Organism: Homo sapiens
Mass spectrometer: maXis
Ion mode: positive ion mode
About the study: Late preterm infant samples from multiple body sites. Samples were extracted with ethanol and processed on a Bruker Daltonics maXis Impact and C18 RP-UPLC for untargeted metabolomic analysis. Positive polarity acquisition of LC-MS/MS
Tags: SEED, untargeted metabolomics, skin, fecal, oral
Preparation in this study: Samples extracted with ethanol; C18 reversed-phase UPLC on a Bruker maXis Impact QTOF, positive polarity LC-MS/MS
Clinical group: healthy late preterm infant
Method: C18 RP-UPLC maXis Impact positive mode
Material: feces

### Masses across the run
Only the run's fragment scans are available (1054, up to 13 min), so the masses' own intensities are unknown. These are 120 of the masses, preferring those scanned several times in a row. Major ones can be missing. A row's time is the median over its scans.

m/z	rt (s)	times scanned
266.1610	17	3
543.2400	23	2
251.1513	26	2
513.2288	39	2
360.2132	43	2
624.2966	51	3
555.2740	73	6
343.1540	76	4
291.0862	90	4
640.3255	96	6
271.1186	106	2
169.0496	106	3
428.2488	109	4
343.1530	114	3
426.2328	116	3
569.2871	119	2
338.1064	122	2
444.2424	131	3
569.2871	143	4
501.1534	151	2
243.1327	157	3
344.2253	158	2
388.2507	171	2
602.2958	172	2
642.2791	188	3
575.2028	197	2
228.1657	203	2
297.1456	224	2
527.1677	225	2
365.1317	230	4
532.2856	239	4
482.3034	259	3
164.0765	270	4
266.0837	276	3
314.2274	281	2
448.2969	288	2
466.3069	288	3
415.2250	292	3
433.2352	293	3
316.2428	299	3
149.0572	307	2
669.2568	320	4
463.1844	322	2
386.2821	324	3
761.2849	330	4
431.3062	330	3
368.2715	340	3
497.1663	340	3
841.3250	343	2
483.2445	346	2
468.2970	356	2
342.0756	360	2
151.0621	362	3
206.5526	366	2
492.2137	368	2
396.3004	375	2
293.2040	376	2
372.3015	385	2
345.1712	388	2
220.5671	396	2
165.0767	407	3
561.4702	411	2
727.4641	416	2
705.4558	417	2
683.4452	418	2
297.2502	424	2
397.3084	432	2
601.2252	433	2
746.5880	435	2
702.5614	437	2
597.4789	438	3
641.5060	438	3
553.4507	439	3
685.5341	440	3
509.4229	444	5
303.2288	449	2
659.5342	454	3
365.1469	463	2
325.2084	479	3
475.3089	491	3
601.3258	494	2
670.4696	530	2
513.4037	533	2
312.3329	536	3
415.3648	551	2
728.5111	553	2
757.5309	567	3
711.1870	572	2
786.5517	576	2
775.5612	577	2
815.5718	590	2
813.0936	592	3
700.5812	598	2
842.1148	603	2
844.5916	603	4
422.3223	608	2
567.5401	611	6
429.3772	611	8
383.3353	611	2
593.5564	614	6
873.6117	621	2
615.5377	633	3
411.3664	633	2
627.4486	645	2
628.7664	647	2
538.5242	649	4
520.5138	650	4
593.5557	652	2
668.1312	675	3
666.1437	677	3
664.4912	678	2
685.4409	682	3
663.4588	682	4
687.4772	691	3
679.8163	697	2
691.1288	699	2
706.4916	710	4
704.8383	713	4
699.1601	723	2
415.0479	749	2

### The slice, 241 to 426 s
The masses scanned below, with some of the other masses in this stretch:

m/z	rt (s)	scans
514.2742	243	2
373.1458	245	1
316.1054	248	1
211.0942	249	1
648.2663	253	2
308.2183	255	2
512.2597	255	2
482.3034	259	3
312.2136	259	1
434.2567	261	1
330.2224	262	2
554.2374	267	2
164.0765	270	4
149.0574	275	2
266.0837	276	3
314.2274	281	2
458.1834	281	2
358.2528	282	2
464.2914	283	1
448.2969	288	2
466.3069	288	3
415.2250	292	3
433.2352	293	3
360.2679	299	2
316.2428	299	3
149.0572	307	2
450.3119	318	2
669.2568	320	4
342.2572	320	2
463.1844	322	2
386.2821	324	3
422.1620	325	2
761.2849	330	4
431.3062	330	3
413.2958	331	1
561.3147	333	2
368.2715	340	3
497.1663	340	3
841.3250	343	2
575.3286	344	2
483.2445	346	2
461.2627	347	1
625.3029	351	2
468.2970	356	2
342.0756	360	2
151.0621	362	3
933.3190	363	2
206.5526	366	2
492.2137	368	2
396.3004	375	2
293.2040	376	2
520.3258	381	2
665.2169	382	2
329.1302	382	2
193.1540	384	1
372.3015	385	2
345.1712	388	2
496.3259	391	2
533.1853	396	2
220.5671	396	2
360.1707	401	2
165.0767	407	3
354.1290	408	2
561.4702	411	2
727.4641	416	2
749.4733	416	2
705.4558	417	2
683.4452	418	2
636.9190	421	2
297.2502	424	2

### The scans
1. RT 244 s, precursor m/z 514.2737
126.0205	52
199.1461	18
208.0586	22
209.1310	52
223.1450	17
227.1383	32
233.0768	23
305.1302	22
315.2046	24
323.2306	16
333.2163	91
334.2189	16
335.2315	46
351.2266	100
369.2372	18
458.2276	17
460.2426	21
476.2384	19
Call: Tentative composition C26H42NO7S+. What was isolated is the M+2 isotope of that ion.

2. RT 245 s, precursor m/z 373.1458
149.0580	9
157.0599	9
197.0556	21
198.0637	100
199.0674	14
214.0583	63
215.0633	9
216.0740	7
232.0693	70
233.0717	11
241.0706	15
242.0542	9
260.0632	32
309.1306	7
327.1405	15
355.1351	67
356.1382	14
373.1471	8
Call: Precursor loses H2O to 355.1351, CH2O2 to 327.1405.

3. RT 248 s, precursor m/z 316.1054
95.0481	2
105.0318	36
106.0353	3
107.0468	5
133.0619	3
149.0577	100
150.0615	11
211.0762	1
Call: Not annotated.

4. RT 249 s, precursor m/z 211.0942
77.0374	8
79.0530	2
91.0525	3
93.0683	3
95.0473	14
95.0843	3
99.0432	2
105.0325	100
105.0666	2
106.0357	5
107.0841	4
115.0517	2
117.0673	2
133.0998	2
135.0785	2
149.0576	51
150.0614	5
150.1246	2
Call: Ion C11H15O4+, likely [M+H]+ of C11H14O4; structure open.
Structure candidates for C11H14O4 [M+H]+, most likely first: 34% 2-(2-Hydroxyethoxy)ethyl benzoate, O=C(OCCOCCO)c1ccccc1; 66% none of these
Peak formulas, by exact mass: 107.0841 = C8H11+; 105.0325 = C7H5O+; 95.0473 = C6H7O+; 77.0374 = C6H5+

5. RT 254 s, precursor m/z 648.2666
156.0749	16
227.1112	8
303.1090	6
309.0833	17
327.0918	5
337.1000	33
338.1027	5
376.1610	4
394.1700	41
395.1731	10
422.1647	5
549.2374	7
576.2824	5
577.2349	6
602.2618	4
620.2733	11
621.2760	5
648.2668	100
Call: Precursor loses CO to 620.2733.

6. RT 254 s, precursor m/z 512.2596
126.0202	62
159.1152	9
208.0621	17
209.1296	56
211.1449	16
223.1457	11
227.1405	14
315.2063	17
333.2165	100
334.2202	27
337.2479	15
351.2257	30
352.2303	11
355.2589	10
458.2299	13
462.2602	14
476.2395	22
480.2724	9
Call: Precursor loses 2 H2O to 476.2395, 3 H2O to 458.2299.

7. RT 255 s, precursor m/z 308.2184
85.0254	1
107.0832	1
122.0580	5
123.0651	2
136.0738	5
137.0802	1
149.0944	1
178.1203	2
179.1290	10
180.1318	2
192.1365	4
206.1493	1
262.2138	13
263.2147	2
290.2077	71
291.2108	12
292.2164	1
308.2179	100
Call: Composition C18H30NO3+; not identified further. This scan alone may not settle the call.

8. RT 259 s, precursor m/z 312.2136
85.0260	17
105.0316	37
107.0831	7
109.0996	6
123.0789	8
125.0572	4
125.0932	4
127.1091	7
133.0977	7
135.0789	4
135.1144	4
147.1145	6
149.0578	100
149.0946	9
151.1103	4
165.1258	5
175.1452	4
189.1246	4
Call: Composition C17H30NO4+; not identified further. This scan alone may not settle the call.
Peak formulas, by exact mass: 165.1258 = C11H17O+; 149.0946 = C10H13O+; 149.0578 = C9H9O2+; 123.0789 = C8H11O+; 109.0996 = C8H13+; 105.0316 = C7H5O+

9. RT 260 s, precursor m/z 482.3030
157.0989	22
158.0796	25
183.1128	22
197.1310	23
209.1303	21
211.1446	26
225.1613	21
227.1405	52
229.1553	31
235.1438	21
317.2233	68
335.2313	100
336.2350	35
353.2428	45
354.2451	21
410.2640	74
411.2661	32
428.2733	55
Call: Precursor loses 3 H2O to 428.2733. Tentative formulas, best first: C28H40N3O4+, score 0.08.

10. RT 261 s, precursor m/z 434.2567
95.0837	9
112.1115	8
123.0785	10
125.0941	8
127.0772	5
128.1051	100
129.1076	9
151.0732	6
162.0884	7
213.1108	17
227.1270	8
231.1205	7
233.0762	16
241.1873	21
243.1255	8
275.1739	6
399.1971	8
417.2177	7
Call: Low-mass fragments fit 127.0772 C7H11O2+, 112.1115 C7H14N+.

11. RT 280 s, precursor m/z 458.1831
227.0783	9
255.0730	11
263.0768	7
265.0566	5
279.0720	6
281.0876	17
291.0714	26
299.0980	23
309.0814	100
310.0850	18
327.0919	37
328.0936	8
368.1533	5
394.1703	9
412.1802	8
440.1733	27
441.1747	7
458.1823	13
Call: Precursor loses H2O to 440.1733. Tentative formulas, best first: C19H33NNaO8S+, score 0.16.

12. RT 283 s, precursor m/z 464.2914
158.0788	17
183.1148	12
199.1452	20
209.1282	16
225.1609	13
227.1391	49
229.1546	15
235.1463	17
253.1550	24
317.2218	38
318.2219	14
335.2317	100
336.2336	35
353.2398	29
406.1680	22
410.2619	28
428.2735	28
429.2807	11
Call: Tentative composition C22H42NO9+. The call may need more than this one scan.

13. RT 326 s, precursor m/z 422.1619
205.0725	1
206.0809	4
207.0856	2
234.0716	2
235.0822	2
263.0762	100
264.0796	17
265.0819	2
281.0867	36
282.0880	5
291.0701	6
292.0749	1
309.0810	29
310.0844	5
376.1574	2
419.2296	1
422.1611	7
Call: Tentative formulas, best first: C24H24NO6+, score 0.58.

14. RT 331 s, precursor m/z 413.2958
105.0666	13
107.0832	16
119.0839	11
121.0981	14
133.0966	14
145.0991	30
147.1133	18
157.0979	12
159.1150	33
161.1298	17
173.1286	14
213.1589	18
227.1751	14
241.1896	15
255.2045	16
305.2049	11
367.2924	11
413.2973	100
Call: Precursor loses CH2O2 to 367.2924.

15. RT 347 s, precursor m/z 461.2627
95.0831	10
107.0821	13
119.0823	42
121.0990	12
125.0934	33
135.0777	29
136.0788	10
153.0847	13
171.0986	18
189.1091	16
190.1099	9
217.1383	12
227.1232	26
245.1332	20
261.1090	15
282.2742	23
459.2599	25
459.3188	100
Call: Ion C23H38N2NaO6+, likely [M+Na]+ of C23H38N2O6; structure open. This scan alone may not settle the call.
Peak formulas, by exact mass: 171.0986 = C7H16NaO3+; 125.0934 = C6H14NaO+

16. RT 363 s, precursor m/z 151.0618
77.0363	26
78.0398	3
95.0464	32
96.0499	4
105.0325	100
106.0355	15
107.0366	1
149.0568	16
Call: Ion C6H7N4O+, likely [M+H]+ of C6H6N4O; structure open. This scan alone may not settle the call.

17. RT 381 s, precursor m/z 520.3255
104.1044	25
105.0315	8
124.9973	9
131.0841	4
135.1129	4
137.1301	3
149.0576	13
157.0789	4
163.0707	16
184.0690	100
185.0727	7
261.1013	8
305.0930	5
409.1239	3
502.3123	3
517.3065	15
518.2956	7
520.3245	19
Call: Tentative composition C24H50NNaO7P+. What was isolated is the M+2 isotope of that ion.

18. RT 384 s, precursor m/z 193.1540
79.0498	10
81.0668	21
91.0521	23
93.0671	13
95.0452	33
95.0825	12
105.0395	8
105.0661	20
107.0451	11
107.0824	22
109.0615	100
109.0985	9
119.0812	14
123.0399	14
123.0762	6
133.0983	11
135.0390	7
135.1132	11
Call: Tentative formulas, best first: C8H21N2O3+, score 0.63. The first would be C8H20N2O3 as [M+H]+. Under C8H21N2O3+: fragment formulas: 135.1132 C5H15N2O2+, 133.0983 C5H13N2O2+, 123.0762 C3H11N2O3+, 119.0812 C4H11N2O2+, 109.0615 C2H9N2O3+, 107.0824 C3H11N2O2+, 107.0451 C2H7N2O3+, 105.0661 C3H9N2O2+, 93.0671 C2H9N2O2+.

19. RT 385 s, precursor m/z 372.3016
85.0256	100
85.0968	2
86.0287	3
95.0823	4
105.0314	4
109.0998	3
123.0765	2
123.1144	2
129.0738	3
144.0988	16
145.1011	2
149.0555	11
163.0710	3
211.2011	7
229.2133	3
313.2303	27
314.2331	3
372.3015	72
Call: Precursor loses C3H9N to 313.2303. Tentative formulas, best first: C23H38N3O+, score 0.21.

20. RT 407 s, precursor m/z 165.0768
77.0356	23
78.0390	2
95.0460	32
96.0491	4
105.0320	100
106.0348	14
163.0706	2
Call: Tentative formulas, best first: C7H9N4O+, score 0.16.

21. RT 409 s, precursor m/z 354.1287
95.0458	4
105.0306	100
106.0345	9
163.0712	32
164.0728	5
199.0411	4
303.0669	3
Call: Tentative composition C18H21NNaO5+. Another ion of the same compound would help confirm this.
Peak formulas, by exact mass: 163.0712 = C8H12NaO2+; 105.0306 = C5H6NaO+; 95.0458 = C4H8NaO+

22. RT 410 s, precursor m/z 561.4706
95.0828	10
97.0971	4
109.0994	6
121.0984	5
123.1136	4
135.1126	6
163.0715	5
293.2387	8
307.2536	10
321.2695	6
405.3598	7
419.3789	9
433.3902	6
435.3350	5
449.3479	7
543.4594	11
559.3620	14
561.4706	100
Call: Precursor loses H2O to 543.4594.

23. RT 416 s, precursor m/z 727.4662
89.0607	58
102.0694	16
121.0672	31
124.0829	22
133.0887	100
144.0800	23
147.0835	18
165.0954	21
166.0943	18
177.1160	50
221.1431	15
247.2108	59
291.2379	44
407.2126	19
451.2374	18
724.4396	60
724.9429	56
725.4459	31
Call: Low-mass fragments fit 89.0607 C4H9O2+. Often a marker: 89.0607 (polyethylene glycol unit); isomers are possible.

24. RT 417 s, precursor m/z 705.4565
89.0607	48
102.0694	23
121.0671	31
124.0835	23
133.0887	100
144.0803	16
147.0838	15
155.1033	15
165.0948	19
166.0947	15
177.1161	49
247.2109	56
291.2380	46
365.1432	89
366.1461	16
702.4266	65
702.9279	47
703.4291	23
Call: Low-mass fragments fit 89.0607 C4H9O2+. Often a marker: 89.0607 (polyethylene glycol unit); isomers are possible.

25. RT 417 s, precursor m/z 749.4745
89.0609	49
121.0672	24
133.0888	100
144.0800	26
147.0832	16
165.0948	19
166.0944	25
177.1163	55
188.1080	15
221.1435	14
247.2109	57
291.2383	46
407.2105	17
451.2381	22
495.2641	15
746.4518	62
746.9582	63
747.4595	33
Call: Low-mass fragments fit 89.0609 C4H9O2+. Often a marker: 89.0609 (polyethylene glycol unit); isomers are possible.

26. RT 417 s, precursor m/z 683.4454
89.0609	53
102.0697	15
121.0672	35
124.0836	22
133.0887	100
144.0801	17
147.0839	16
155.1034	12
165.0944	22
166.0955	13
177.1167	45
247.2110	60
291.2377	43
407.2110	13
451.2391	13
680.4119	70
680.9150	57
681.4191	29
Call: Low-mass fragments fit 89.0609 C4H9O2+. Often a marker: 89.0609 (polyethylene glycol unit); isomers are possible.

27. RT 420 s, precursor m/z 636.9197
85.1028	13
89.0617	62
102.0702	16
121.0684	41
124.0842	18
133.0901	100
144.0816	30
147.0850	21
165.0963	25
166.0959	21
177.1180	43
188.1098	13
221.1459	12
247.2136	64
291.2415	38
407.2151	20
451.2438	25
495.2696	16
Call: Low-mass fragments fit 85.1028 C6H13+.

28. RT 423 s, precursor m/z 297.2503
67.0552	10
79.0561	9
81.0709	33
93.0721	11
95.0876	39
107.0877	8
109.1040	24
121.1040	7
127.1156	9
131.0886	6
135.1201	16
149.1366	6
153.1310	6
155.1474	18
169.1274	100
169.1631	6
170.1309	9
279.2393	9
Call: Low-mass fragments fit 81.0709 C6H9+, 67.0552 C5H7+.

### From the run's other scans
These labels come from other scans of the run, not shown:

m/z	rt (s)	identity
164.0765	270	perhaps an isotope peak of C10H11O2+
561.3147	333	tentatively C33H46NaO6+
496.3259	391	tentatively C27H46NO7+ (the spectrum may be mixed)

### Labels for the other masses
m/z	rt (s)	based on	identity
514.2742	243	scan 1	perhaps an isotope peak of C26H42NO7S+
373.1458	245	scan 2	unknown
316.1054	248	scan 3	unknown
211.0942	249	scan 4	probably C11H14O4 [M+H]+
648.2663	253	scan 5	unknown
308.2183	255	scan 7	probably C18H30NO3+
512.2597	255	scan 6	unknown
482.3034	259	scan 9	unknown
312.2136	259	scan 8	probably C17H30NO4+
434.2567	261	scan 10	unknown
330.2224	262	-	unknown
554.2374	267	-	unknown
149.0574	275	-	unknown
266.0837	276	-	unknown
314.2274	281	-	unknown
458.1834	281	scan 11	unknown
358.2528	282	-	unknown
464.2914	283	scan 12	tentatively C22H42NO9+
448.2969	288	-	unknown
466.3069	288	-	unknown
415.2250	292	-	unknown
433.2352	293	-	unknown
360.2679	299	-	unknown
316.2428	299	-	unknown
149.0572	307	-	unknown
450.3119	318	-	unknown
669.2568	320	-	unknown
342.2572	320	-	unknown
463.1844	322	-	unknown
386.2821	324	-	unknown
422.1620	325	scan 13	unknown
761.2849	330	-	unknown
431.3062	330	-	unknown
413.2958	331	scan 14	unknown
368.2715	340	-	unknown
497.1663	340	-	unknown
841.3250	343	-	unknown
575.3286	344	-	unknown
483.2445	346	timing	probably [M+2Na-H]+ of the molecule that gives 461.2627 (C23H38N2O6)
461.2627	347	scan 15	probably C23H38N2O6 [M+Na]+
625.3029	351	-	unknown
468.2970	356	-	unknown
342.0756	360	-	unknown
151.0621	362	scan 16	probably C6H6N4O [M+H]+
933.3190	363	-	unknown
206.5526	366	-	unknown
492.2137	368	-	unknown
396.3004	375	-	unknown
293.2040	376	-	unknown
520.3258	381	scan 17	perhaps an isotope peak of C24H50NNaO7P+
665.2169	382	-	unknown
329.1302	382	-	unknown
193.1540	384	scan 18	unknown
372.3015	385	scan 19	unknown
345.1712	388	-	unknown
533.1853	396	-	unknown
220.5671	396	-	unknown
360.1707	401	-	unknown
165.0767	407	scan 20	unknown
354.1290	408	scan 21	tentatively C18H21NNaO5+
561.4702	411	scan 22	unknown
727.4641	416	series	likely a PEG-type polymer or detergent, in a series 44.026 Da apart in neutral mass
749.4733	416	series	likely a PEG-type polymer or detergent, in a series 44.026 Da apart in neutral mass
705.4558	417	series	likely a PEG-type polymer or detergent, in a series 44.026 Da apart in neutral mass
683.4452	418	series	likely a PEG-type polymer or detergent, in a series 44.026 Da apart in neutral mass
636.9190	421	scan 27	unknown
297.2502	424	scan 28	unknown

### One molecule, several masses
- At 347 s, 2 masses probably come from one molecule, C23H38N2O6: 461.2627 [M+Na]+ and 483.2445 [M+2Na-H]+.